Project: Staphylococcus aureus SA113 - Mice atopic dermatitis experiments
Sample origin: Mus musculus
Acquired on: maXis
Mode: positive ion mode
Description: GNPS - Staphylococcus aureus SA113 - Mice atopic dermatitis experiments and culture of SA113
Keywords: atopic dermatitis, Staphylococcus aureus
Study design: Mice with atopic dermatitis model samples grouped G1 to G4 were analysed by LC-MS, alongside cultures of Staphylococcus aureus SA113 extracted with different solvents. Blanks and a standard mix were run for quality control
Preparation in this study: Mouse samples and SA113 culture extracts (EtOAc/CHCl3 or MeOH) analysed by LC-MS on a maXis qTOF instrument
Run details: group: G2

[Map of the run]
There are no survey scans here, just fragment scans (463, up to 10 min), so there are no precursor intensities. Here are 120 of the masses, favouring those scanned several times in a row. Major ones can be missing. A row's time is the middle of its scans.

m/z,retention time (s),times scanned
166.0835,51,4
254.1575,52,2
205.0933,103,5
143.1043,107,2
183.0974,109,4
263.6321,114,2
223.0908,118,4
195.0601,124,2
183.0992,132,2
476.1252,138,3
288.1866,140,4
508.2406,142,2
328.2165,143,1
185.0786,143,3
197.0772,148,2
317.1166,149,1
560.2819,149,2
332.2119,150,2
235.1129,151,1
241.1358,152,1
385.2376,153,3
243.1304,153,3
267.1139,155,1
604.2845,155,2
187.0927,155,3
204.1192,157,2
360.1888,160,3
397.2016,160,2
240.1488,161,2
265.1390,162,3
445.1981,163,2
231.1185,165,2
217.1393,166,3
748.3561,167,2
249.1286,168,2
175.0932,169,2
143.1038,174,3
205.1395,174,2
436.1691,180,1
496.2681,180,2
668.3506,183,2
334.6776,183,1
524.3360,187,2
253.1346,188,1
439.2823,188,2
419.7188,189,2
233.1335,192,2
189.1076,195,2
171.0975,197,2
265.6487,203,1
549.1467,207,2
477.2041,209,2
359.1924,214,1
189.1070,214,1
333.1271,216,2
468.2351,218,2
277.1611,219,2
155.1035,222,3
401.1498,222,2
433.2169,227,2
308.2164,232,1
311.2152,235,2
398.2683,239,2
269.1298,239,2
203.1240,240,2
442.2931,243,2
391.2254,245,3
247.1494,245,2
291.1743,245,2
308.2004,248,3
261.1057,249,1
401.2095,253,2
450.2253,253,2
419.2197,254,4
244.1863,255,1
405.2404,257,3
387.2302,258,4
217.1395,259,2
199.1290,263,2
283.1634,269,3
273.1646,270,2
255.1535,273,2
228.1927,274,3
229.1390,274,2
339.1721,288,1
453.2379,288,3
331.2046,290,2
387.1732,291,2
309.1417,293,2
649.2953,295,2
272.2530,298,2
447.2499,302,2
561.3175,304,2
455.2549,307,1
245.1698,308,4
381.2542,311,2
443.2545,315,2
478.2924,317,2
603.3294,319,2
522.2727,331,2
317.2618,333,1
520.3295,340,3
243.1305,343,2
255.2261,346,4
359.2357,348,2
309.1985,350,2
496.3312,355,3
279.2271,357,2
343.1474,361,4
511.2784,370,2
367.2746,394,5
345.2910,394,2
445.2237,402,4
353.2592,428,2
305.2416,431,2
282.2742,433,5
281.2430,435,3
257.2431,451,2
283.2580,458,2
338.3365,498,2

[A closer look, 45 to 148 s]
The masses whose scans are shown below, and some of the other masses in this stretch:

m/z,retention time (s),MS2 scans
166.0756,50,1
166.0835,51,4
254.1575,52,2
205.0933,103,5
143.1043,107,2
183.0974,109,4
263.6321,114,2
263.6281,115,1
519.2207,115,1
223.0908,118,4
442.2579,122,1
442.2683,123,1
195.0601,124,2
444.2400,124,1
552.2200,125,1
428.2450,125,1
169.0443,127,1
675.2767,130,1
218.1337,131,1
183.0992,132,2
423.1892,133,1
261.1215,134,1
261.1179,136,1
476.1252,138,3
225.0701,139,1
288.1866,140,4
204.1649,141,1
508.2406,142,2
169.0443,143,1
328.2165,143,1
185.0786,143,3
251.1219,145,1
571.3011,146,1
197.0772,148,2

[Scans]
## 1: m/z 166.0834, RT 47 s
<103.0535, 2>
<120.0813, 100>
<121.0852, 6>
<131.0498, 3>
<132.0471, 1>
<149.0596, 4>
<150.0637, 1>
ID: [M+H]+ of C9H11NO2; best candidate, uncertain: Phenylalanine, NC(Cc1ccccc1)C(=O)O. (p = 0.62).
Assigned peaks: m/z 120.0813 C8H10N+ loss of CH2O2
Candidates for C9H11NO2 [M+H]+, with the chance of each: Phenylalanine, NC(Cc1ccccc1)C(=O)O (0.62) | other (0.38)

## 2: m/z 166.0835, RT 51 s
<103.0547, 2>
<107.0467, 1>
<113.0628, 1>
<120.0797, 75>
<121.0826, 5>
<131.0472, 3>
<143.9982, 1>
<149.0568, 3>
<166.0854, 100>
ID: Ion formula C9H12NO2+; adduct and structure open. (p = 0.92).
Assigned peaks: m/z 120.0797 C8H10N+ loss of CH2O2 | m/z 166.0854 precursor

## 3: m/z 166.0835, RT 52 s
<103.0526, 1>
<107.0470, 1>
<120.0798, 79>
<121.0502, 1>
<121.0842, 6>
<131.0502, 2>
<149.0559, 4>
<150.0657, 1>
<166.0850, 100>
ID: Ion formula C9H12NO2+; adduct and structure open. (p = 0.92).
Assigned peaks: m/z 120.0798 C8H10N+ loss of CH2O2 | m/z 166.0850 precursor

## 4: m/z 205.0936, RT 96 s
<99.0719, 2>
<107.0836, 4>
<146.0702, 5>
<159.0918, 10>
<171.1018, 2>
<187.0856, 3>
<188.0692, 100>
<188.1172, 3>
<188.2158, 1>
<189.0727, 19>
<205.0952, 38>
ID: Ion C11H13N2O2+, likely [M+H]+ of C11H12N2O2; structure open. (p = 0.81).
Assigned peaks: m/z 159.0918 C10H11N2+ loss of CH2O2 | m/z 188.0692 C11H10NO2+ loss of NH3 | m/z 205.0952 precursor
Candidates for C11H12N2O2 [M+H]+, with the chance of each: 2-(1H-indol-3-ylmethylamino)acetic acid, O=C(O)CNCc1c[nH]c2ccccc12 (0.13) | Tryptophan, NC(Cc1c[nH]c2ccccc12)C(=O)O (0.05) | other (0.82)

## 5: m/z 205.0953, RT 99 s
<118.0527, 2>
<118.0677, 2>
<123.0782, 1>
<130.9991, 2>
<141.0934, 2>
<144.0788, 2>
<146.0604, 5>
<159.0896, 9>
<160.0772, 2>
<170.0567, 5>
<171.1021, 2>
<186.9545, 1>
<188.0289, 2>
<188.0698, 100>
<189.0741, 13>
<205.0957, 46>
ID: Likely Tryptophan, NC(Cc1c[nH]c2ccccc12)C(=O)O (C11H12N2O2, [M+H]+). A better scan would help confirm this. (p = 0.79).
Assigned peaks: m/z 146.0604 C9H8NO+ loss of C2H5NO | m/z 188.0698 C11H10NO2+ loss of NH3 | m/z 205.0957 precursor
Candidates for C11H12N2O2 [M+H]+, with the chance of each: Tryptophan, NC(Cc1c[nH]c2ccccc12)C(=O)O (0.79) | other (0.21)

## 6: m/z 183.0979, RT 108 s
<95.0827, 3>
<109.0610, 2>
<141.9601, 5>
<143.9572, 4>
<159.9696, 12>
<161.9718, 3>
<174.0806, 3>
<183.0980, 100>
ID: Likely inorganic or metal-containing ion. A better scan would help confirm this. (p = 0.78)

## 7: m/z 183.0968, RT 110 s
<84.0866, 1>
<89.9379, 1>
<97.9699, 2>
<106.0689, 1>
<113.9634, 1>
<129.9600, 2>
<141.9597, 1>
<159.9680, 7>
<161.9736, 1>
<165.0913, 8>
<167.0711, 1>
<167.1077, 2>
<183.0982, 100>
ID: Tentative composition C8H16NaO3+. A better scan would help confirm this.

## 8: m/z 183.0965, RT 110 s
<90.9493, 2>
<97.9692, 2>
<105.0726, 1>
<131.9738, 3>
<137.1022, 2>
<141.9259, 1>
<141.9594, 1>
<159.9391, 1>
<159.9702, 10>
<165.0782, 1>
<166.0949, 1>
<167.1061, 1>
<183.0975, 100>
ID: Likely inorganic or metal-containing ion. (p = 0.80)

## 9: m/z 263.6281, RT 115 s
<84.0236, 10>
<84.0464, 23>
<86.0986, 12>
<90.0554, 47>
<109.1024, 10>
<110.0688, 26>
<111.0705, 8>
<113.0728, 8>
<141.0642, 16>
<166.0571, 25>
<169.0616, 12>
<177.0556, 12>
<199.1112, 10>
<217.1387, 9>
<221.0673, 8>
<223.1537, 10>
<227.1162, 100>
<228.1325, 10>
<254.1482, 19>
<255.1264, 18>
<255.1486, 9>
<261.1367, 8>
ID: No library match. Formula: undetermined.

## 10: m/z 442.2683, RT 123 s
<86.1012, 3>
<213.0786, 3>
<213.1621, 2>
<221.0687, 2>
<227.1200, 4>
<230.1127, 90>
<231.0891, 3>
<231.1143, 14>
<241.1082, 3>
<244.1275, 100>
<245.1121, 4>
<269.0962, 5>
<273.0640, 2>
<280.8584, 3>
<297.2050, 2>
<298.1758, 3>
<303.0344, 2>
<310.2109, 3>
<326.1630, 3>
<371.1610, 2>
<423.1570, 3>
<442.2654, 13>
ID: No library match. Tentative formulas, best first: C25H36N3O4+, score 0.09.

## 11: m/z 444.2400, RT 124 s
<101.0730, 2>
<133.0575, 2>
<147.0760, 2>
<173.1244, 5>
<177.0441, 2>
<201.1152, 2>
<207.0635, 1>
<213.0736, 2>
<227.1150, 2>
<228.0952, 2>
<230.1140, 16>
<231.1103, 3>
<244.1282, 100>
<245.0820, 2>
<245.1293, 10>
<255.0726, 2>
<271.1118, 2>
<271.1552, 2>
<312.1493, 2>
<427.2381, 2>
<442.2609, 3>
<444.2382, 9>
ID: Ion C19H34N5O7+, likely [M+H]+ of C19H33N5O7; structure open. A better scan would help confirm this. (p = 0.83).
Assigned peaks: m/z 230.1140 C9H16N3O4+
Candidates for C19H33N5O7 [M+H]+, with the chance of each: CCC(C)C(NC(=O)C(N)CO)C(=O)N1CCCC1C(=O)NC(CCC(N)=O)C(=O)O (in silico) (0.10) | CC(C)CC(NC(=O)C(N)CO)C(=O)N1CCCC1C(=O)NC(CCC(N)=O)C(=O)O (in silico) (0.05) | other (0.85)

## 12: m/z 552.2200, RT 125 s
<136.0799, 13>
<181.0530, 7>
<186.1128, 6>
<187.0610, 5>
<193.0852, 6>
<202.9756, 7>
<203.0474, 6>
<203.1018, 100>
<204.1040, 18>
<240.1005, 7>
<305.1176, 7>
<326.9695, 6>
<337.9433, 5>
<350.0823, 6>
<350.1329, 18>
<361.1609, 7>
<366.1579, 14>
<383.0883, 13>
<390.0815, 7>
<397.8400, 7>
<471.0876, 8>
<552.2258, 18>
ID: Tentative composition C24H34N5O10+. A better scan would help confirm this. (p = 0.67).
Assigned peaks: m/z 186.1128 C9H16NO3+ | m/z 193.0852 C11H13O3+ | m/z 203.0474 C10H7N2O3+ | m/z 305.1176 C8H21N2O10+ | m/z 350.0823 C11H16N3O10+ | m/z 390.0815 C18H16NO9+ | m/z 552.2258 precursor
Candidates for C24H33N5O10 [M+H]+, with the chance of each: CC(NC(=O)C(N)CC(=O)O)C(=O)NC(Cc1ccc(O)cc1)C(=O)N1CCCC1C(=O)NC(CO)C(=O)O (0.34) | other (0.66)

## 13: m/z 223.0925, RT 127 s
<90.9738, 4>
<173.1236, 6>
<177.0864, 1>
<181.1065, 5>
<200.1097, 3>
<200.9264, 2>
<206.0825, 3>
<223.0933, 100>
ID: Ion formula C10H16NaO4+; adduct and structure open. This ion alone may not settle the call.

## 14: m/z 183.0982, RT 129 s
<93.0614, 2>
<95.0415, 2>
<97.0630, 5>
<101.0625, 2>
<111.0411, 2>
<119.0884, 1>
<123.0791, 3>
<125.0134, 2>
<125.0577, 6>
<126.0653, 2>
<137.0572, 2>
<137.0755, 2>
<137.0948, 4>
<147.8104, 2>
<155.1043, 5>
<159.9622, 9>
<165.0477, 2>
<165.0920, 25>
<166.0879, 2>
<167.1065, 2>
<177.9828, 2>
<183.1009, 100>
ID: Tentative composition C6H11N6O+. A better scan would help confirm this.

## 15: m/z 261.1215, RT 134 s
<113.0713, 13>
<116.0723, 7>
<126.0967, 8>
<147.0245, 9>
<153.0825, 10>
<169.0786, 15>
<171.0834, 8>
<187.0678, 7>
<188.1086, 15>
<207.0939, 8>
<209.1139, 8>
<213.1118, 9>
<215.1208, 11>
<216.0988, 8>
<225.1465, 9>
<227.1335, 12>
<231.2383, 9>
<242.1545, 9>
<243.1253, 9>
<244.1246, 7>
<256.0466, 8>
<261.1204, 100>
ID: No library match. Formula: undetermined. Mass differences fit HCl to 225.1465, 3 H2O to 207.0939. Low-mass fragments fit 116.0723 C5H10NO2+.

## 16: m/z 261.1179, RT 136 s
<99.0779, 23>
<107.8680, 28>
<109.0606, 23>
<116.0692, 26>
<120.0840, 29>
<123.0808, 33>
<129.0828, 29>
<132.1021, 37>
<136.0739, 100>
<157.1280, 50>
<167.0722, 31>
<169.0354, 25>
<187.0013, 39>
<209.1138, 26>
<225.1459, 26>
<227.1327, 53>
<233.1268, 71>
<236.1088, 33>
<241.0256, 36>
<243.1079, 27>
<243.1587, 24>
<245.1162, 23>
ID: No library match. Formula: undetermined. Mass differences fit H2O to 243.1079, CO to 233.1268, H2S to 227.1327.

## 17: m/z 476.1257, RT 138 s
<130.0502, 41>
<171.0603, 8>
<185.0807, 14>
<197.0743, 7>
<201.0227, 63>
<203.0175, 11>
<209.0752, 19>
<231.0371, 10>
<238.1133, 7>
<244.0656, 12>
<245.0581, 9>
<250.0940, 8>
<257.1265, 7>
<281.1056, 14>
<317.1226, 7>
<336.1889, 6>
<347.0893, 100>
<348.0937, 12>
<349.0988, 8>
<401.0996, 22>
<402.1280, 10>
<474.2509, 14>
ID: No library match. Formula: undetermined. Mass differences fit C2H2O3 to 402.1280, C2H5NO2 to 401.0996, C5H7NO3 to 347.0893.

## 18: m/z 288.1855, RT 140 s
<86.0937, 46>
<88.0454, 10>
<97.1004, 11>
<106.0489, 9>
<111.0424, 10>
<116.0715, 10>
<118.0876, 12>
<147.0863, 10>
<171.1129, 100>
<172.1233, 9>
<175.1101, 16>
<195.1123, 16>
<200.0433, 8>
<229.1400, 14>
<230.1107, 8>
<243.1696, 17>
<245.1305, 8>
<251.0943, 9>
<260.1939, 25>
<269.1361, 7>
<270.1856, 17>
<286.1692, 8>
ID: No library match. Formula: undetermined. Mass differences fit CO to 260.1939. Low-mass fragments fit 106.0489 C3H8NO3+, 97.1004 C7H13+.

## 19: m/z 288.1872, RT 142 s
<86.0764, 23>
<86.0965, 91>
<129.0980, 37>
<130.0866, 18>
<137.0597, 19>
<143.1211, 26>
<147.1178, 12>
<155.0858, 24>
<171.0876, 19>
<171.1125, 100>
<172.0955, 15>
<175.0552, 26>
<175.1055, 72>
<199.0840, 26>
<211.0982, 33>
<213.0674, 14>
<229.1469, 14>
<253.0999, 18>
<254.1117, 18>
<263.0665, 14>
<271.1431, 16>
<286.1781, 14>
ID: Ion formula C13H26N3O4+; adduct and structure open. A better scan would help confirm this.

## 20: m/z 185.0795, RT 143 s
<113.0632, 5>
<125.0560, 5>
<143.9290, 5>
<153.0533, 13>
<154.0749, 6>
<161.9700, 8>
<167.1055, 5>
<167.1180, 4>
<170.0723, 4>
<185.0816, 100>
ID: Ion formula C9H13O4+; adduct and structure open. A better scan would help confirm this.

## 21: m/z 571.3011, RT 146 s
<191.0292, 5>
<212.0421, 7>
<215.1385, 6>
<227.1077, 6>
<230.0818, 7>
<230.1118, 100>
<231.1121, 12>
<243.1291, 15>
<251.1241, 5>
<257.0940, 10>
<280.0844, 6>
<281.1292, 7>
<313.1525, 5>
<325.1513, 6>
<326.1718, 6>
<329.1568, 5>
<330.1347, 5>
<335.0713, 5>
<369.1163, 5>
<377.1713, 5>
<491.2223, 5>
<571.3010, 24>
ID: Ion C25H43N6O9+, likely [M+H]+ of C25H42N6O9; structure open. A better scan would help confirm this. (p = 0.86).
Assigned peaks: m/z 191.0292 C5H7N2O6+ | m/z 215.1385 C10H19N2O3+ | m/z 227.1077 C15H15O2+ | m/z 230.0818 C13H12NO3+ | m/z 231.1121 C13H15N2O2+ | m/z 243.1291 C6H19N4O6+ | m/z 257.0940 C14H13N2O3+ | m/z 281.1292 C17H17N2O2+ | m/z 326.1718 C15H24N3O5+ | m/z 491.2223 C22H31N6O7+
Candidates for C25H42N6O9 [M+H]+, with the chance of each: CCC(C)C(NC(=O)C(N)CCC(=O)O)C(=O)NC(C(=O)N1CCCC1C(=O)NC(CC(N)=O)C(=O)O)C(C)C (0.40) | other (0.60)

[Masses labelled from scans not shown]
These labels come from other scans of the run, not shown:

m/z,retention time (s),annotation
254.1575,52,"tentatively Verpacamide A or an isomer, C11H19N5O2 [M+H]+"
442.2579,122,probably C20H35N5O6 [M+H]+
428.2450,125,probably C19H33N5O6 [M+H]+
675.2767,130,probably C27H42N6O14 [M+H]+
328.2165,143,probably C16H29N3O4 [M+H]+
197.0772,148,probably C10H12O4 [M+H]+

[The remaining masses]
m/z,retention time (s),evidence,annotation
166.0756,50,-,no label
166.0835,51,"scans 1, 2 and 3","tentatively Phenylalanine, C9H11NO2 [M+H]+"
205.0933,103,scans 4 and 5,"likely Tryptophan, C11H12N2O2 [M+H]+"
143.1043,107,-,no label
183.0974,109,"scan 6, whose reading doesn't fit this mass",no label
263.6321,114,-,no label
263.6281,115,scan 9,no label
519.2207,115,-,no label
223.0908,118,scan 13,probably C10H16NaO4+
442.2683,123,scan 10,no label
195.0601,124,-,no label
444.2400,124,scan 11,probably C19H33N5O7 [M+H]+
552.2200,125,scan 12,tentatively C24H34N5O10+
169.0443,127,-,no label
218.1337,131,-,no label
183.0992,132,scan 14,tentatively C6H11N6O+
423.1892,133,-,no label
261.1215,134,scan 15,no label
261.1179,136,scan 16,no label
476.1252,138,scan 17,no label
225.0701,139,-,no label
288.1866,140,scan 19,probably C13H26N3O4+
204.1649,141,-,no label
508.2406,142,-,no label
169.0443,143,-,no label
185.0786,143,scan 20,probably C9H13O4+
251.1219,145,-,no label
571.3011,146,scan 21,probably C25H42N6O9 [M+H]+